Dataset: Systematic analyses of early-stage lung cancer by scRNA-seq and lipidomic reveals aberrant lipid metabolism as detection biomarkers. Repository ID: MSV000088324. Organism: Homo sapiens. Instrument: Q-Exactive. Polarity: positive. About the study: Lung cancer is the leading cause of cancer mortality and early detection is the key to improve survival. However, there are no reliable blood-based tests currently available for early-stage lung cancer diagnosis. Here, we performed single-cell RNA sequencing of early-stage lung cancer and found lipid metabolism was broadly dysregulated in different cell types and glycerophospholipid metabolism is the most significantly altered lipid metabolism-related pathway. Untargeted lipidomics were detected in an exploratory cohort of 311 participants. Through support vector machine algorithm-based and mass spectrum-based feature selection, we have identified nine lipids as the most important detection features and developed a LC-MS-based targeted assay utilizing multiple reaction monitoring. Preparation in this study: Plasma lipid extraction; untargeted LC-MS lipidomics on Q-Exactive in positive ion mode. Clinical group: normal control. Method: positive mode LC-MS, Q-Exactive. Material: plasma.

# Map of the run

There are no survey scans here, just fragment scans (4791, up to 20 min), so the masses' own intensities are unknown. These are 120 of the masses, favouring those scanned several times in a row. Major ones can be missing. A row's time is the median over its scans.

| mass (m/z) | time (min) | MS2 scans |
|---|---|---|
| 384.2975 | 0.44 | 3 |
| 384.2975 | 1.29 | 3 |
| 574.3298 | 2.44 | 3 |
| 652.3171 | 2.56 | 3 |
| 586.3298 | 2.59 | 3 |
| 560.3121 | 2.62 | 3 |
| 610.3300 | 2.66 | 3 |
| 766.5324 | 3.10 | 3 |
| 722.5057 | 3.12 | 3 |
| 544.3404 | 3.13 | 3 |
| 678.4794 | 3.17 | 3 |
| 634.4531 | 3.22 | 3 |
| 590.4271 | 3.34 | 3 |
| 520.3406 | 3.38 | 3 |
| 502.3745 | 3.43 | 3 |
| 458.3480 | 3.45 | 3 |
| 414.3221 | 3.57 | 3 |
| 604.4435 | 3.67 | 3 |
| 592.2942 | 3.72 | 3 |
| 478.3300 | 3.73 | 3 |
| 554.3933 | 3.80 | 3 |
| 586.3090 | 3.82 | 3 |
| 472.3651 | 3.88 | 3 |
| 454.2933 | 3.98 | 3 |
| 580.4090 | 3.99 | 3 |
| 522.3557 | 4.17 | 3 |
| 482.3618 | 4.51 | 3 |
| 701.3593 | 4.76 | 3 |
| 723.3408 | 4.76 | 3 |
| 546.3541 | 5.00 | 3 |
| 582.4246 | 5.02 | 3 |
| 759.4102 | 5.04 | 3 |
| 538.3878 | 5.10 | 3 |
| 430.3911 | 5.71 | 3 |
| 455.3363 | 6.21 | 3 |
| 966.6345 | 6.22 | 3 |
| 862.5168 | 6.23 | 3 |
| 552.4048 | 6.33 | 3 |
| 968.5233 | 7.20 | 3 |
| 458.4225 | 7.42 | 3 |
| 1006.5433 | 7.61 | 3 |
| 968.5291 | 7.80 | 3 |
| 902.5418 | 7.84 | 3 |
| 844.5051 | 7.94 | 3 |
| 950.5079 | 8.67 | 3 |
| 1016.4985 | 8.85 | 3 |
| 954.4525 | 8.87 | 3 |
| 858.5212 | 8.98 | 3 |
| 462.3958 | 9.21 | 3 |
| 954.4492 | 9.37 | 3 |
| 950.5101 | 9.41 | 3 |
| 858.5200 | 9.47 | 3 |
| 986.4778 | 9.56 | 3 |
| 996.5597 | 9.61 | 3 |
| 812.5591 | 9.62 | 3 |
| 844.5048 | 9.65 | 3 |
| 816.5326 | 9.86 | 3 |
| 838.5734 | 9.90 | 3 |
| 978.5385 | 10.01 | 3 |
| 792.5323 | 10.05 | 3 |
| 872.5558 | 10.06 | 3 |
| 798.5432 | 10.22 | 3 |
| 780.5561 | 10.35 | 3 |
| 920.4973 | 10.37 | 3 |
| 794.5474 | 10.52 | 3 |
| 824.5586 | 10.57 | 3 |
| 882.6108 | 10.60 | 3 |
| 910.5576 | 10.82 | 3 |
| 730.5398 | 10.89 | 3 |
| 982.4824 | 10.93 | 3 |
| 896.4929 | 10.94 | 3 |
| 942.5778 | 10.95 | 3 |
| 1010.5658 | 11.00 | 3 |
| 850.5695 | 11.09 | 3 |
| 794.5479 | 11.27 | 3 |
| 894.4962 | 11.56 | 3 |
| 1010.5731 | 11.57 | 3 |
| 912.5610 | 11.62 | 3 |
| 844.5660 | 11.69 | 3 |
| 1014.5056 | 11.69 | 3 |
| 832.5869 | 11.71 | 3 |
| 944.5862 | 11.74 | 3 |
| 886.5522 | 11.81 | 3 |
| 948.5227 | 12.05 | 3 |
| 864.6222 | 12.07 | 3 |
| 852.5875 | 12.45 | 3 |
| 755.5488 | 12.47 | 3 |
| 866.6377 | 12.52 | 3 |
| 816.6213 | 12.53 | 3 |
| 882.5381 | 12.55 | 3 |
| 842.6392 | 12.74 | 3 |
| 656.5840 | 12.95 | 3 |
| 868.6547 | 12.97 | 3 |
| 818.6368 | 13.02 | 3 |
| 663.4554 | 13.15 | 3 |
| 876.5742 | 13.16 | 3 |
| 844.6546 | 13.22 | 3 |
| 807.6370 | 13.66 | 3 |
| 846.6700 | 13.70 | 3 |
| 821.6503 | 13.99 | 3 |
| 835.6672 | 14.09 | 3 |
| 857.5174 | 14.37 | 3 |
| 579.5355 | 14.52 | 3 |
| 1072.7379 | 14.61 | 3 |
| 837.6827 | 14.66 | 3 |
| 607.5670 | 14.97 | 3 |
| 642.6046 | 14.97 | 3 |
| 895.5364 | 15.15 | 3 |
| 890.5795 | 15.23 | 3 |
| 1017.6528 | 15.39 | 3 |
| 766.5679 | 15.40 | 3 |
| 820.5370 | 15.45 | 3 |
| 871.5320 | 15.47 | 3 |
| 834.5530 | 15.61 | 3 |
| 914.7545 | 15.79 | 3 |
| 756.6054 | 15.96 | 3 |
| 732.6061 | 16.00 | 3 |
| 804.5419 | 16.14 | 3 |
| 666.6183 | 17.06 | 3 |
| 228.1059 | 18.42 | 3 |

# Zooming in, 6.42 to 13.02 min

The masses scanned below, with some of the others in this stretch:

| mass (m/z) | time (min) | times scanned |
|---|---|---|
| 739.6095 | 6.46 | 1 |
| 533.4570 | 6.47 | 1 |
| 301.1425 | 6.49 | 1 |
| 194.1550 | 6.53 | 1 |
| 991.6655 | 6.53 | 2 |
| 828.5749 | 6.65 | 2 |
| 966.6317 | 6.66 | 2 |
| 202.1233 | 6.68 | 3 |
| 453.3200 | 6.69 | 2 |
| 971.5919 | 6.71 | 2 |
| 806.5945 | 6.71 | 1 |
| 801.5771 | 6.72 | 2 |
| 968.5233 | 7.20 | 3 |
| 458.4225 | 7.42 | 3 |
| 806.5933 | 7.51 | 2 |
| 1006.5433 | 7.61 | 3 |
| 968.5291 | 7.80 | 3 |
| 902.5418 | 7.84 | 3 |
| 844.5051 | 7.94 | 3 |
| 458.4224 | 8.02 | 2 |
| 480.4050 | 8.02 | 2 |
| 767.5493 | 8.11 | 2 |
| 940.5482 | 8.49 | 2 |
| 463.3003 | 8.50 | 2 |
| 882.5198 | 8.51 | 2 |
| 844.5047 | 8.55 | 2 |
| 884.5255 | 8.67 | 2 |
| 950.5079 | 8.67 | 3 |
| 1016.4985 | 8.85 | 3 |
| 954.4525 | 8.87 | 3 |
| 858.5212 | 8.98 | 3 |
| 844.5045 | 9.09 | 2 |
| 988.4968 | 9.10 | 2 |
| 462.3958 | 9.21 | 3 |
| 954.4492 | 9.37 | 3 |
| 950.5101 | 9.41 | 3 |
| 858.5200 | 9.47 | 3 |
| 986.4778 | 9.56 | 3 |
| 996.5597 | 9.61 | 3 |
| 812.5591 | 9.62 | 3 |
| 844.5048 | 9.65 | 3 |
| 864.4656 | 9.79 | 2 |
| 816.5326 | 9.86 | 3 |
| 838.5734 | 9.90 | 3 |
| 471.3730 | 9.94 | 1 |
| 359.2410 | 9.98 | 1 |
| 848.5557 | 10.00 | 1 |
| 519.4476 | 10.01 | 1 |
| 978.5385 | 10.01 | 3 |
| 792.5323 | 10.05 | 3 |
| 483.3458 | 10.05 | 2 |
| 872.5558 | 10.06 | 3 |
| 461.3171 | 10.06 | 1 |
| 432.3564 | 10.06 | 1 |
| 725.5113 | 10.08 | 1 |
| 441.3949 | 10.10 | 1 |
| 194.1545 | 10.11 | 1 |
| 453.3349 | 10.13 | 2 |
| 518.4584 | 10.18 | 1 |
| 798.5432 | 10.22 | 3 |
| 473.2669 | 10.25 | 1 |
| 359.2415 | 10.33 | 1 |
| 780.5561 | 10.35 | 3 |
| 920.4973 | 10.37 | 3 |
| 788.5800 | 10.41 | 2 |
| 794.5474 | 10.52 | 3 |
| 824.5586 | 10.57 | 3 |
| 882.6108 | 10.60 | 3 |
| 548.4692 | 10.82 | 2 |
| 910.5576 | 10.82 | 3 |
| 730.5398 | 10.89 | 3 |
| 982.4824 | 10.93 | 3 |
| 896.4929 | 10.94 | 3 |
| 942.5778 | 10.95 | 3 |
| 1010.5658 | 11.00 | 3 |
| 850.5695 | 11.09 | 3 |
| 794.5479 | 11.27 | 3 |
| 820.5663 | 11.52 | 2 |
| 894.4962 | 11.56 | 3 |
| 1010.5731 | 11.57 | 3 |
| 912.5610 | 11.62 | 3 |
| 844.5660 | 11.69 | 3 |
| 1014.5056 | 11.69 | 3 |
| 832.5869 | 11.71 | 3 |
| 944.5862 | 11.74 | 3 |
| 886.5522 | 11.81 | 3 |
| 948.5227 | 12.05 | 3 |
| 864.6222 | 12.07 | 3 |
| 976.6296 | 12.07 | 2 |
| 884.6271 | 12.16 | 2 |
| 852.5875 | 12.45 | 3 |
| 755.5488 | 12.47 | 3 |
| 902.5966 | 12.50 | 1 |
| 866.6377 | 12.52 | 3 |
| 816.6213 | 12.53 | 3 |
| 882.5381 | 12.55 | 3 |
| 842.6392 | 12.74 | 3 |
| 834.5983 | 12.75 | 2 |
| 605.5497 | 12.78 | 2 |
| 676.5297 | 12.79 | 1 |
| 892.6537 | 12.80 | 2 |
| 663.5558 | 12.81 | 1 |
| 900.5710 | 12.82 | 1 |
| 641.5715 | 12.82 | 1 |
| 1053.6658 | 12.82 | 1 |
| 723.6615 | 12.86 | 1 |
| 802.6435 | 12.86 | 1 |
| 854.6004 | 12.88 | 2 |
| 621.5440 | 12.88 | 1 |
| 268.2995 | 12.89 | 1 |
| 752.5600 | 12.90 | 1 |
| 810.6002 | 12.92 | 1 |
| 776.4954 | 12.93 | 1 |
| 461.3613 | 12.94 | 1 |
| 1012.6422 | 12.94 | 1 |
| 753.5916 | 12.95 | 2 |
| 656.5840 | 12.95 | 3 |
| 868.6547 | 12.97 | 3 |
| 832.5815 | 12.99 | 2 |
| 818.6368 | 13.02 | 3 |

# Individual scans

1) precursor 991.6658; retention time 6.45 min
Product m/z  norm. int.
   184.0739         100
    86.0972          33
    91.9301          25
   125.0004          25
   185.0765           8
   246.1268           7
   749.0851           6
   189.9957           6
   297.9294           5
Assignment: Likely the lipid LPC 16:0 or its isomer PC O-16:0 (C24H50NO7P, [2M+H]+). This ion alone may not settle the call. Confidence 0.73.
Peak assignments: m/z 86.0972 C5H12N+; m/z 184.0739 C5H15NO4P+; m/z 246.1268 C11H21NO3P+

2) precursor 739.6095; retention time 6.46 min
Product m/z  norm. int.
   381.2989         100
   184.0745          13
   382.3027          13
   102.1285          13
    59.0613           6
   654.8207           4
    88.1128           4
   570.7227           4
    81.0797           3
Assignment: Ion formula probably C42H84NaO8+. This scan alone may not settle the call. Confidence 0.86.
Peak assignments: m/z 381.2989 C21H42NaO4+

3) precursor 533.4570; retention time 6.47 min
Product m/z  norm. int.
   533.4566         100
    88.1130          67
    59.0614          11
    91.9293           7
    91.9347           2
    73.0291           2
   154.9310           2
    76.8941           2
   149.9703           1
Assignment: Composition C32H62NaO4+; not identified further. This ion alone may not settle the call.

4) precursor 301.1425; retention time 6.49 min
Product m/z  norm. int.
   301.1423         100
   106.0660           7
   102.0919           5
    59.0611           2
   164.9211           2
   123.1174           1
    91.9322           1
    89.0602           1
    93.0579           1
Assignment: By mass alone: 106.0660 C7H8N+, 89.0602 C4H9O2+, 59.0611 C2H7N2+.

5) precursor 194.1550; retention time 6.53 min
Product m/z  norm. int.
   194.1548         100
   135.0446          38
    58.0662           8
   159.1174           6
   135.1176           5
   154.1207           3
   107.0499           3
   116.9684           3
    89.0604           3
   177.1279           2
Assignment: Likely formula C12H19NO ([M+H]+, ion C12H20NO+).

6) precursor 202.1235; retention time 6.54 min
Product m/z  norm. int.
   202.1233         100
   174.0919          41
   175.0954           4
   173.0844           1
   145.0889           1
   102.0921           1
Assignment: [M+H]+ of C13H15NO; best candidate, uncertain: 6-ethoxy-2,4-dimethylquinoline, CCOc1ccc2nc(C)cc(C)c2c1. Confidence 0.67. Class: Quinolines and derivatives.
Ranked candidates for C13H15NO [M+H]+: 0.67 6-ethoxy-2,4-dimethylquinoline, CCOc1ccc2nc(C)cc(C)c2c1; 0.33 not listed
Peak assignments: m/z 174.0919 C11H12NO+; m/z 202.1233 C13H16NO+ (precursor)

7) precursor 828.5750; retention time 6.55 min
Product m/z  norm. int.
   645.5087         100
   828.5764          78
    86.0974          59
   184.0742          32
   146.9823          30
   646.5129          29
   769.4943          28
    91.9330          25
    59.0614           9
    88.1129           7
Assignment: Tentatively the lipid PC 35:1;O2 (C43H84NO10P, [M+Na]+). Confidence 0.58.
Peak assignments: m/z 86.0974 C5H12N+; m/z 88.1129 C5H14N+; m/z 146.9823 C2H5NaO4P+; m/z 828.5764 C43H84NNaO10P+ (precursor)

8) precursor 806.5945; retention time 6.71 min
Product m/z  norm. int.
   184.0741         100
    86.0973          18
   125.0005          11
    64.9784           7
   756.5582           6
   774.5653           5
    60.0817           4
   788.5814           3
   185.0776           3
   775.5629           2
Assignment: Comes out with scan 7, and the two masses fit one molecule, C43H84NO10P, as [M+Na]+ there and [M+H]+ here. Tentatively the lipid PC 35:1;O2 (C43H84NO10P, [M+H]+). Confidence 0.57.
Peak assignments: m/z 86.0973 C5H12N+; m/z 125.0005 C2H6O4P+; m/z 184.0741 C5H15NO4P+; m/z 756.5582 C42H79NO8P+; m/z 774.5653 C42H81NO9P+

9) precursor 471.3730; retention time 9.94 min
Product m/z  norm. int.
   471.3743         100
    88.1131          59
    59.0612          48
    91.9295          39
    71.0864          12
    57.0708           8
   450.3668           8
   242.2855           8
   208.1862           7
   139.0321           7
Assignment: Ion formula probably C27H51O6+. This ion alone may not settle the call.

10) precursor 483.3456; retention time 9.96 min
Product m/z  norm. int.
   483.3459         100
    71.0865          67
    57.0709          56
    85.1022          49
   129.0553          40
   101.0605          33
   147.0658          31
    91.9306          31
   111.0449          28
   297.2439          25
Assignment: Tentatively 2-O-(8-methylnonyl) 1-O-undecyl benzene-1,2-dicarboxylate, CCCCCCCCCCCOC(=O)c1ccccc1C(=O)OCCCCCCCC(C)C or a related isomer (C29H48O4, [M+Na]+). This ion alone may not settle the call. Confidence 0.51.
Peak assignments: m/z 57.0709 C4H9+; m/z 71.0865 C5H11+; m/z 85.1022 C6H13+; m/z 101.0605 C5H9O2+; m/z 111.0449 C6H7O2+; m/z 129.0553 C6H9O3+; m/z 147.0658 C6H11O4+; m/z 483.3459 C29H48NaO4+ (precursor)

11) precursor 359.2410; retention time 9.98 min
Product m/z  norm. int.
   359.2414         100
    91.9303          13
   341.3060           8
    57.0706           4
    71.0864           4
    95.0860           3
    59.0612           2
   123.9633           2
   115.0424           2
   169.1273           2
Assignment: Composition C17H36NaO6+; not identified further. This ion alone may not settle the call.

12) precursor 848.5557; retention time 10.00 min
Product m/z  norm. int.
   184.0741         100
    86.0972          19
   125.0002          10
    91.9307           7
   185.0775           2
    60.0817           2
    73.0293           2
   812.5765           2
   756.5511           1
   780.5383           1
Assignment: Likely the lipid PC 38:4 (C46H84NO8P, [M+K]+). This ion alone may not settle the call. Confidence 0.85.
Peak assignments: m/z 86.0972 C5H12N+

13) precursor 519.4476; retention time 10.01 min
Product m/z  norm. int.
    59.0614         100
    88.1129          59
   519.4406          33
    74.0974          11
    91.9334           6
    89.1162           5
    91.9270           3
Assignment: By mass alone: 88.1129 C5H14N+, 74.0974 C4H12N+, 59.0614 C2H7N2+.

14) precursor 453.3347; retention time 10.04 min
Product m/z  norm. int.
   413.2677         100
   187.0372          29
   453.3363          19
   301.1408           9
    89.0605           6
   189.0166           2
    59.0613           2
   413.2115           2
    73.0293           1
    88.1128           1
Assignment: Ion formula probably C28H46NaO3+. This ion alone may not settle the call. Some main peaks are unassigned, so the spectrum may be mixed.

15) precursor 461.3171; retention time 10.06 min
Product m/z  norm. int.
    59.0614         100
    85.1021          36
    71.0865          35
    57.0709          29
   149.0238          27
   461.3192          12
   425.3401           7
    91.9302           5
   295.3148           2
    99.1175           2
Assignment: By mass alone: 85.1021 C6H13+, 71.0865 C5H11+, 59.0614 C2H7N2+, 57.0709 C4H9+. Formula candidates: C22H45N4O4S+, score 0.09.

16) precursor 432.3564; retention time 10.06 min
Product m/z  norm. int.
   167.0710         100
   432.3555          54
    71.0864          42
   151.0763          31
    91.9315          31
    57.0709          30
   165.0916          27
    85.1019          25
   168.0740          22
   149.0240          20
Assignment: Ion formula probably C28H47O3+. What was isolated is the M+1 isotope of that ion. Confidence 0.66.

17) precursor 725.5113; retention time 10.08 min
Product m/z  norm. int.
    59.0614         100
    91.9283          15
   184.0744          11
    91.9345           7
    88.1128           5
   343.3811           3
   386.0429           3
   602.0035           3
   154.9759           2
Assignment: By mass alone: 88.1128 C5H14N+, 59.0614 C2H7N2+.

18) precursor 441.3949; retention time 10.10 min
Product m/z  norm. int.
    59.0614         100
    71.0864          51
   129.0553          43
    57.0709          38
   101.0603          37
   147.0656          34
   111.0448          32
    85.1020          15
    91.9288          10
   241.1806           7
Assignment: Likely formula C27H52O4 ([M+H]+, ion C27H53O4+). Confidence 0.90. Class: Fatty Acyls.
Ranked candidates for C27H52O4 [M+H]+: 0.14 CCCCCCCCCCCCCOC(=O)CCCCC(=O)OCCCCCCCC (in silico); 0.86 not listed
Peak assignments: m/z 57.0709 C4H9+; m/z 71.0864 C5H11+; m/z 85.1020 C6H13+; m/z 101.0603 C5H9O2+; m/z 111.0448 C6H7O2+; m/z 129.0553 C6H9O3+; m/z 147.0656 C6H11O4+; m/z 241.1806 C14H25O3+

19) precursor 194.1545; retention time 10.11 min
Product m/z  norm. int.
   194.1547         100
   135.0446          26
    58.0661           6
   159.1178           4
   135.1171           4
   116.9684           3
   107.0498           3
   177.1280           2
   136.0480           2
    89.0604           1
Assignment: Likely formula C12H19NO ([M+H]+, ion C12H20NO+).

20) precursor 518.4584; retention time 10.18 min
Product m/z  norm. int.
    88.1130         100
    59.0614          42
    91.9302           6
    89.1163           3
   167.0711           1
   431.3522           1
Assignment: By mass alone: 88.1130 C5H14N+, 59.0614 C2H7N2+.

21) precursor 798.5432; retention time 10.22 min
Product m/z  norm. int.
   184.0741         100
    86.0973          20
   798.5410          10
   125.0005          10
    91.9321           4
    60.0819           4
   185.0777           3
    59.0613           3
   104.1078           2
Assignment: Tentatively the lipid PC 34:1 (C42H82NO8P, [M+K]+). This ion alone may not settle the call. Confidence 0.66.
Peak assignments: m/z 86.0973 C5H12N+; m/z 798.5410 C42H82KNO8P+ (precursor)

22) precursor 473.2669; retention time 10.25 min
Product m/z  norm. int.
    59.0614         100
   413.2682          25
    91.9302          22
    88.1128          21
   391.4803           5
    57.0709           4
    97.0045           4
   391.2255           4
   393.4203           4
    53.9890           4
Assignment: By mass alone: 88.1128 C5H14N+, 59.0614 C2H7N2+. Formula candidates: C26H37N2O6+, score 0.08.

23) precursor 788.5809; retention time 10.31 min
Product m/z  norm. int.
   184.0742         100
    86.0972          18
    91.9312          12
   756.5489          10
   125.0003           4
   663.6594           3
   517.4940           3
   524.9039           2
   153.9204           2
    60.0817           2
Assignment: Ion formula probably C43H83NO9P+.
Peak assignments: m/z 86.0972 C5H12N+; m/z 125.0003 C2H6O4P+; m/z 184.0742 C5H15NO4P+

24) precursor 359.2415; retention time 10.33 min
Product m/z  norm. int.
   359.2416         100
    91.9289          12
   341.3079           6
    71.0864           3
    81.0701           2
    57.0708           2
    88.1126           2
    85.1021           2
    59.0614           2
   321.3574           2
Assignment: Composition C17H36NaO6+; not identified further. This ion alone may not settle the call.

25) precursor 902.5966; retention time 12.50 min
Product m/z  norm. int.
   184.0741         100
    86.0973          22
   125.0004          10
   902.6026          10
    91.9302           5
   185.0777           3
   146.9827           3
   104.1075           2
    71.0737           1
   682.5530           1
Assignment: Ion formula probably C49H86NNaO10P+. This ion alone may not settle the call. Confidence 0.51.
Peak assignments: m/z 86.0973 C5H12N+; m/z 902.6026 C49H86NNaO10P+ (precursor)

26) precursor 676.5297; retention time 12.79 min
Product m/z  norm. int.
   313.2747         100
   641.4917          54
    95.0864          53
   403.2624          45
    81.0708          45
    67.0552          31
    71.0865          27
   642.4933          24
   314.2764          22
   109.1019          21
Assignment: Formula candidates: C37H75NO7P+, score 0.70. Top candidate: [M+H]+ of C37H74NO7P. Under C37H75NO7P+: fragment formulas: 641.4917 C37H70O6P+, 403.2624 C21H40O5P+, 313.2747 C19H37O3+, 109.1019 C8H13+, 95.0864 C7H11+, 81.0708 C6H9+, 71.0865 C5H11+, 67.0552 C5H7+.

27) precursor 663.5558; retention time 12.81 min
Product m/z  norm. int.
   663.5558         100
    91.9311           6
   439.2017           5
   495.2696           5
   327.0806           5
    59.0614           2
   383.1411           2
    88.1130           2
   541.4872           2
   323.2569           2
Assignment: By mass alone: 88.1130 C5H14N+, 59.0614 C2H7N2+.

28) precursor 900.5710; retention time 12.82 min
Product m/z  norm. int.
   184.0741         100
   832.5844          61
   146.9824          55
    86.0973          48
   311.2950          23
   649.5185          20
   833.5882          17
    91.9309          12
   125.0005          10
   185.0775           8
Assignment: Ion formula probably C49H84NNaO10P+. This ion alone may not settle the call. Confidence 0.70.
Peak assignments: m/z 86.0973 C5H12N+; m/z 146.9824 C2H5NaO4P+; m/z 311.2950 C20H39O2+

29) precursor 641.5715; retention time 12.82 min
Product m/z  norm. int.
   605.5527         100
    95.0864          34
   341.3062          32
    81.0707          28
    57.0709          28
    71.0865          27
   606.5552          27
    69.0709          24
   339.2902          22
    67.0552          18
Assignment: Ion formula probably C39H77O6+.
Peak assignments: m/z 57.0709 C4H9+; m/z 67.0552 C5H7+; m/z 69.0709 C5H9+; m/z 71.0865 C5H11+; m/z 81.0707 C6H9+; m/z 95.0864 C7H11+; m/z 339.2902 C21H39O3+; m/z 341.3062 C21H41O3+; m/z 605.5527 C39H73O4+

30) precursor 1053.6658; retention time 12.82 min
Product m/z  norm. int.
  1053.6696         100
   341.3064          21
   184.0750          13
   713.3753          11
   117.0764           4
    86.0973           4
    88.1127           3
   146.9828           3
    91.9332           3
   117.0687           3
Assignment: By mass alone: 88.1127 C5H14N+, 86.0973 C5H12N+.

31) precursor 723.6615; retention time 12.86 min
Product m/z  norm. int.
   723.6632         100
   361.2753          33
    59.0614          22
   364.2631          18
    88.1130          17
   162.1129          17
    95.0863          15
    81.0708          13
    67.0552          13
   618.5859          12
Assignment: By mass alone: 95.0863 C7H11+, 88.1130 C5H14N+, 81.0708 C6H9+, 67.0552 C5H7+, 59.0614 C2H7N2+. Formula candidates: C44H87N2O5+, score 0.14.

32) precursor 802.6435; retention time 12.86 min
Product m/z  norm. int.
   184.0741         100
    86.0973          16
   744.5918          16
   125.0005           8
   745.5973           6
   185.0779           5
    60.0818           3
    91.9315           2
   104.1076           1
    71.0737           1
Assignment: Tentatively the lipid SM 39:3;O3 (C44H85N2O7P, [M+NH4]+). Confidence 0.61.
Peak assignments: m/z 86.0973 C5H12N+; m/z 744.5918 C42H83NO7P+

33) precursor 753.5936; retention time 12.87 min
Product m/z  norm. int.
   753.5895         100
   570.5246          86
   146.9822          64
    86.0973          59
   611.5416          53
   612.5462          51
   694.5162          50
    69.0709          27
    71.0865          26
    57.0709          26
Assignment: Likely the lipid SM 36:1;O2 (C41H83N2O6P, [M+Na]+). Confidence 0.88.
Peak assignments: m/z 57.0709 C4H9+; m/z 69.0709 C5H9+; m/z 71.0865 C5H11+; m/z 86.0973 C5H12N+; m/z 612.5462 C35H76NNaO3P+; m/z 694.5162 C38H74NNaO6P+; m/z 753.5895 C41H83N2NaO6P+ (precursor)

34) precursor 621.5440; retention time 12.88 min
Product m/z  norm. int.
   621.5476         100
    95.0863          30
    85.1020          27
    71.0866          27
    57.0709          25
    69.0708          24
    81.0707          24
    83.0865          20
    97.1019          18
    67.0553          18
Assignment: Ion formula probably C39H73O5+.
Peak assignments: m/z 57.0709 C4H9+; m/z 67.0553 C5H7+; m/z 69.0708 C5H9+; m/z 71.0866 C5H11+; m/z 81.0707 C6H9+; m/z 83.0865 C6H11+; m/z 85.1020 C6H13+; m/z 95.0863 C7H11+; m/z 97.1019 C7H13+; m/z 621.5476 C39H73O5+ (precursor)

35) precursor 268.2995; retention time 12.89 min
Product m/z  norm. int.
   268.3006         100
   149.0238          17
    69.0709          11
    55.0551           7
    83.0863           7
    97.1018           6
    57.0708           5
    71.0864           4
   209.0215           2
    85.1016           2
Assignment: Composition C18H38N+; not identified further. Confidence 1.00.
Peak assignments: m/z 55.0551 C4H7+; m/z 57.0708 C4H9+; m/z 69.0709 C5H9+; m/z 71.0864 C5H11+; m/z 83.0863 C6H11+; m/z 85.1016 C6H13+; m/z 97.1018 C7H13+; m/z 268.3006 C18H38N+ (precursor)

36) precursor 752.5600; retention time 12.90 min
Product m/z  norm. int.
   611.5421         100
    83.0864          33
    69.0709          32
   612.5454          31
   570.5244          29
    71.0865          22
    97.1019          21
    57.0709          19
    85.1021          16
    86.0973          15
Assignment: Ion formula probably C43H79NO7P+. Confidence 0.52.
Peak assignments: m/z 57.0709 C4H9+; m/z 69.0709 C5H9+; m/z 71.0865 C5H11+; m/z 83.0864 C6H11+; m/z 85.1021 C6H13+; m/z 86.0973 C5H12N+; m/z 97.1019 C7H13+; m/z 611.5421 C41H71O3+

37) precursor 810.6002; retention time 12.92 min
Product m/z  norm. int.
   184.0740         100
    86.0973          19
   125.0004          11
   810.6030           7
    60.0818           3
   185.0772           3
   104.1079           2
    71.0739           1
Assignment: Fragments are those of a phosphatidylcholine. Mass fits PC 38:4, C46H84NO8P, as [M+H]+. Only the total of carbons and double bonds is known.
Peak assignments: m/z 86.0973 C5H12N+; m/z 125.0004 C2H6O4P+; m/z 184.0740 C5H15NO4P+; m/z 810.6030 C46H85NO8P+ (precursor)

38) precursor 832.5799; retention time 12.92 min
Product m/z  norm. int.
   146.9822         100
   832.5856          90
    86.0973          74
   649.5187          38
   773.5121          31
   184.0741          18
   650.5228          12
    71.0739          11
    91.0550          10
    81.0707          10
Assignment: Appears at about the same time as scan 37, and the two masses fit one molecule, C46H84NO8P, as [M+H]+ there and [M+Na]+ here. So this ion is probably C46H84NNaO8P+.
Peak assignments: m/z 81.0707 C6H9+; m/z 86.0973 C5H12N+; m/z 91.0550 C7H7+; m/z 146.9822 C2H5NaO4P+; m/z 773.5121 C43H75NaO8P+; m/z 832.5856 C46H84NNaO8P+ (precursor)

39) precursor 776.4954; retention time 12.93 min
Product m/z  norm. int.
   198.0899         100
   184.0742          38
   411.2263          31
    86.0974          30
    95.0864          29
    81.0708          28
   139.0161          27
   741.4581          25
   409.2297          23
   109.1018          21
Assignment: Losses from the precursor: H2O + NH3 to 741.4581. By mass alone: 109.1018 C8H13+, 95.0864 C7H11+, 86.0974 C5H12N+, 81.0708 C6H9+.

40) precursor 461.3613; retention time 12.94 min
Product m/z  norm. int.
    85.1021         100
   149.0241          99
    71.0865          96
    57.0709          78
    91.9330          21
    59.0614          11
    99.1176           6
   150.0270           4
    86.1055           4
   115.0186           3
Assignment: Tentatively CC(C)CCCCCCCCOC(=O)c1ccccc1C(=O)OCCCCCCCC(C)C or a related isomer (C29H48O4, [M+H]+). Confidence 0.51. Class: Benzene and substituted derivatives.
Ranked candidates for C29H48O4 [M+H]+: 0.11 CC(C)CCCCCCCCOC(=O)c1ccccc1C(=O)OCCCCCCCC(C)C; 0.08 1-O-decyl 2-O-undecyl benzene-1,2-dicarboxylate, CCCCCCCCCCCOC(=O)c1ccccc1C(=O)OCCCCCCCCCC; 0.05 CC(C)CCCCCCCCCCOC(=O)c1ccccc1C(=O)OCCCCCC(C)C; 0.04 1-O-decyl 2-O-(9-methyldecyl) benzene-1,2-dicarboxylate, CCCCCCCCCCOC(=O)c1ccccc1C(=O)OCCCCCCCCC(C)C; 0.03 2-O-(8-methylnonyl) 1-O-undecyl benzene-1,2-dicarboxylate, CCCCCCCCCCCOC(=O)c1ccccc1C(=O)OCCCCCCCC(C)C; 0.69 not listed
Peak assignments: m/z 57.0709 C4H9+; m/z 71.0865 C5H11+; m/z 85.1021 C6H13+; m/z 99.1176 C7H15+; m/z 149.0241 C8H5O3+

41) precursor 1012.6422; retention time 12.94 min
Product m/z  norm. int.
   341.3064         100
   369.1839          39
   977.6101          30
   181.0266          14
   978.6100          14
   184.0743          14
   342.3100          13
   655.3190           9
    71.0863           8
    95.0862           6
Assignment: Losses from the precursor: H2O + NH3 to 977.6101. By mass alone: 95.0862 C7H11+, 71.0863 C5H11+.

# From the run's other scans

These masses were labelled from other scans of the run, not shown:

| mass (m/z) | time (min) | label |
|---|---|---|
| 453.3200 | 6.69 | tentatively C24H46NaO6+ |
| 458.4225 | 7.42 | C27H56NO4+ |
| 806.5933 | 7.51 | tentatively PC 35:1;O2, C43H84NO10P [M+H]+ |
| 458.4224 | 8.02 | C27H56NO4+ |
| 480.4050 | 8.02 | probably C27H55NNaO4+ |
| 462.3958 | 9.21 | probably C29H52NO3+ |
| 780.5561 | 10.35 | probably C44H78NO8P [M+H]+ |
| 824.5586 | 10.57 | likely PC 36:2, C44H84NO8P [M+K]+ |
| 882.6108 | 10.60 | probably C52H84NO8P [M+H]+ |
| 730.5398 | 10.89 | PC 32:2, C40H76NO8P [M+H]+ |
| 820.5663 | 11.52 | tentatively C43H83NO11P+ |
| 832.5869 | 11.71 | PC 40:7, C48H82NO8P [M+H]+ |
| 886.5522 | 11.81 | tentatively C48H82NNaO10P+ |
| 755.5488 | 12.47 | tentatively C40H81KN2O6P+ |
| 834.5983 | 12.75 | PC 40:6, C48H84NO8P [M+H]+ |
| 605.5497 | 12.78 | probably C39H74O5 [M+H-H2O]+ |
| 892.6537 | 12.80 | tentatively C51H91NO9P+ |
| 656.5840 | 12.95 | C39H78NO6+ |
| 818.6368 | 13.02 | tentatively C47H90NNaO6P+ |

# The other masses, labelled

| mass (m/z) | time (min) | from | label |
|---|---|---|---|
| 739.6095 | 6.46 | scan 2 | tentatively C42H84NaO8+ |
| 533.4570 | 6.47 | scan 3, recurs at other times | probably C32H62NaO4+ (perhaps background, or a peak's tail) |
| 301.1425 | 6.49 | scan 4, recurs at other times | unassigned (perhaps background, or a peak's tail) |
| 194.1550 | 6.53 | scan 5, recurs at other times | probably C12H19NO [M+H]+ (perhaps background, or a peak's tail) |
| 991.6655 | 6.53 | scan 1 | likely LPC 16:0 or its isomer PC O-16:0, C24H50NO7P [2M+H]+, often an added standard |
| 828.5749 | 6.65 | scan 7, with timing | probably [M+Na]+ of the molecule that gives 806.5945 (tentatively PC 35:1;O2) |
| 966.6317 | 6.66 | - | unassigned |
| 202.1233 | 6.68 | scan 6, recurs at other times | tentatively 6-ethoxy-2,4-dimethylquinoline, C13H15NO [M+H]+ (perhaps background, or a peak's tail) |
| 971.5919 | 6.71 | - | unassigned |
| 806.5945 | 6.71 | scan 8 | tentatively PC 35:1;O2, C43H84NO10P [M+H]+ |
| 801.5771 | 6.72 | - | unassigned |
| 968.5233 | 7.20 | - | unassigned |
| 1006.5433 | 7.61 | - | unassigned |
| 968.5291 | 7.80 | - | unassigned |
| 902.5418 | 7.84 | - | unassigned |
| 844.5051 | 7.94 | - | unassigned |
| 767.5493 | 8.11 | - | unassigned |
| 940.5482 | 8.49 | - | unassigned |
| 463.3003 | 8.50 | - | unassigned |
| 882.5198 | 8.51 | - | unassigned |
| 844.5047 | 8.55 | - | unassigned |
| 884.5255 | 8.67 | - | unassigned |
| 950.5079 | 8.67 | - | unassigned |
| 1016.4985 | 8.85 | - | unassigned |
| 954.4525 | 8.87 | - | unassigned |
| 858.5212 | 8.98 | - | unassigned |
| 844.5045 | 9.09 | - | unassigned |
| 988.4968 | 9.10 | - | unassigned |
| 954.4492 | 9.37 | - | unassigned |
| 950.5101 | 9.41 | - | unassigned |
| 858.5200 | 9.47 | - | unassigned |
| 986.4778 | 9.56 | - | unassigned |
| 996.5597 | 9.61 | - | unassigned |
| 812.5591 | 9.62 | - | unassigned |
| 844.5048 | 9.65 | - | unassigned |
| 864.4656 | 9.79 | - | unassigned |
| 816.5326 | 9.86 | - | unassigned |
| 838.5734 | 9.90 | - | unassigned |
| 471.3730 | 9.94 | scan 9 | tentatively C27H51O6+ |
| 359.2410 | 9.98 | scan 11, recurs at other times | probably C17H36NaO6+ (perhaps background, or a peak's tail) |
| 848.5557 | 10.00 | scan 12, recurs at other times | likely PC 38:4, C46H84NO8P [M+K]+ (perhaps background, or a peak's tail) |
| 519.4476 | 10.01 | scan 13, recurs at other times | unassigned (perhaps background, or a peak's tail) |
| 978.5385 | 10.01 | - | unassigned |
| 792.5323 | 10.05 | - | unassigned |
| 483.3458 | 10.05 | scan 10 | tentatively 2-O-(8-methylnonyl) 1-O-undecyl benzene-1,2-dicarboxylate or an isomer, C29H48O4 [M+Na]+, usually a lab contaminant |
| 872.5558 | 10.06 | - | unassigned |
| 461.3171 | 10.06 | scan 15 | unassigned |
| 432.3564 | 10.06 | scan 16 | perhaps an isotope peak of C28H47O3+ |
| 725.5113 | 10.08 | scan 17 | unassigned |
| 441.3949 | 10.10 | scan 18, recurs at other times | probably C27H52O4 [M+H]+ (perhaps background, or a peak's tail) |
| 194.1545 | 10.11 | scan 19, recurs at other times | probably C12H19NO [M+H]+ (perhaps background, or a peak's tail) |
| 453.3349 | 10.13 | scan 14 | tentatively C28H46NaO3+ (the spectrum may be mixed) |
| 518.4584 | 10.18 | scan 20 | unassigned |
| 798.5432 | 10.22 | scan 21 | tentatively PC 34:1, C42H82NO8P [M+K]+ |
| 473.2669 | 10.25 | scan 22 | unassigned |
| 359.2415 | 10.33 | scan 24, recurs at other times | probably C17H36NaO6+ (perhaps background, or a peak's tail) |
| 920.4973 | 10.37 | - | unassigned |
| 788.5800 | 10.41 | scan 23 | tentatively C43H83NO9P+ |
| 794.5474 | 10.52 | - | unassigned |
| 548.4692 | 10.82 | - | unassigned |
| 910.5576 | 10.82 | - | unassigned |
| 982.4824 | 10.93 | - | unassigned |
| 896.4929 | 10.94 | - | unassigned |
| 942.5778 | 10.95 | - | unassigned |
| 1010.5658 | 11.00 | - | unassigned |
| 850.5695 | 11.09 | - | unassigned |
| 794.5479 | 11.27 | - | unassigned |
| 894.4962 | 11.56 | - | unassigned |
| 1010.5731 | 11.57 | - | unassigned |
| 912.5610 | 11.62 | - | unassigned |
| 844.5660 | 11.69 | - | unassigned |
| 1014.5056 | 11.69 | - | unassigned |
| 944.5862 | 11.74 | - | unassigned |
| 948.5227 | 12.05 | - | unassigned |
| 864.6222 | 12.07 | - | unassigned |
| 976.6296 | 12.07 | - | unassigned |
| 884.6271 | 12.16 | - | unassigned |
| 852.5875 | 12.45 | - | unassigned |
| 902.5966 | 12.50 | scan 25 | tentatively C49H86NNaO10P+ |
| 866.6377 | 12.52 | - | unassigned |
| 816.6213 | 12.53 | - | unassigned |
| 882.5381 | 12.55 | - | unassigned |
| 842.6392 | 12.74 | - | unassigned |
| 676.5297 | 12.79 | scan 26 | unassigned |
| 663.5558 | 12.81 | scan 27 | unassigned |
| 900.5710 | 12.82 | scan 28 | tentatively C49H84NNaO10P+ |
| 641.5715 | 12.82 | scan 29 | tentatively C39H77O6+ |
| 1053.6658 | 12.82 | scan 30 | unassigned |
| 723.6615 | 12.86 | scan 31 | unassigned |
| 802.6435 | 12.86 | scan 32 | tentatively SM 39:3;O3, C44H85N2O7P [M+NH4]+ |
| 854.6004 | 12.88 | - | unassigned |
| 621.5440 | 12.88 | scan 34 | tentatively C39H73O5+ |
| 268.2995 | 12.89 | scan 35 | C18H38N+ |
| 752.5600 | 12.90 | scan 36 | tentatively C43H79NO7P+ |
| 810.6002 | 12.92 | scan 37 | PC 38:4, C46H84NO8P [M+H]+ |
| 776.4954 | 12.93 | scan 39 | unassigned |
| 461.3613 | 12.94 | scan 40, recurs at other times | tentatively CC(C)CCCCCCCCOC(=O)c1ccccc1C(=O)OCCCCCCCC(C)C or an isomer, C29H48O4 [M+H]+, usually a lab contaminant (perhaps background, or a peak's tail) |
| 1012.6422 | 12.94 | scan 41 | unassigned |
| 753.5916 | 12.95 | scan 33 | likely SM 36:1;O2, C41H83N2O6P [M+Na]+ |
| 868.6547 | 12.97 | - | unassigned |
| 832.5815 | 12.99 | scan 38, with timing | probably [M+Na]+ of the molecule that gives 810.6002 (PC 38:4) |

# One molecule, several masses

- At 6.71 min, 2 masses probably come from one molecule, tentatively PC 35:1;O2 (C43H84NO10P): 806.5945 [M+H]+ and 828.5749 [M+Na]+.
- At 12.92 min, 2 masses probably come from one molecule, PC 38:4 (C46H84NO8P): 810.6002 [M+H]+ and 832.5815 [M+Na]+.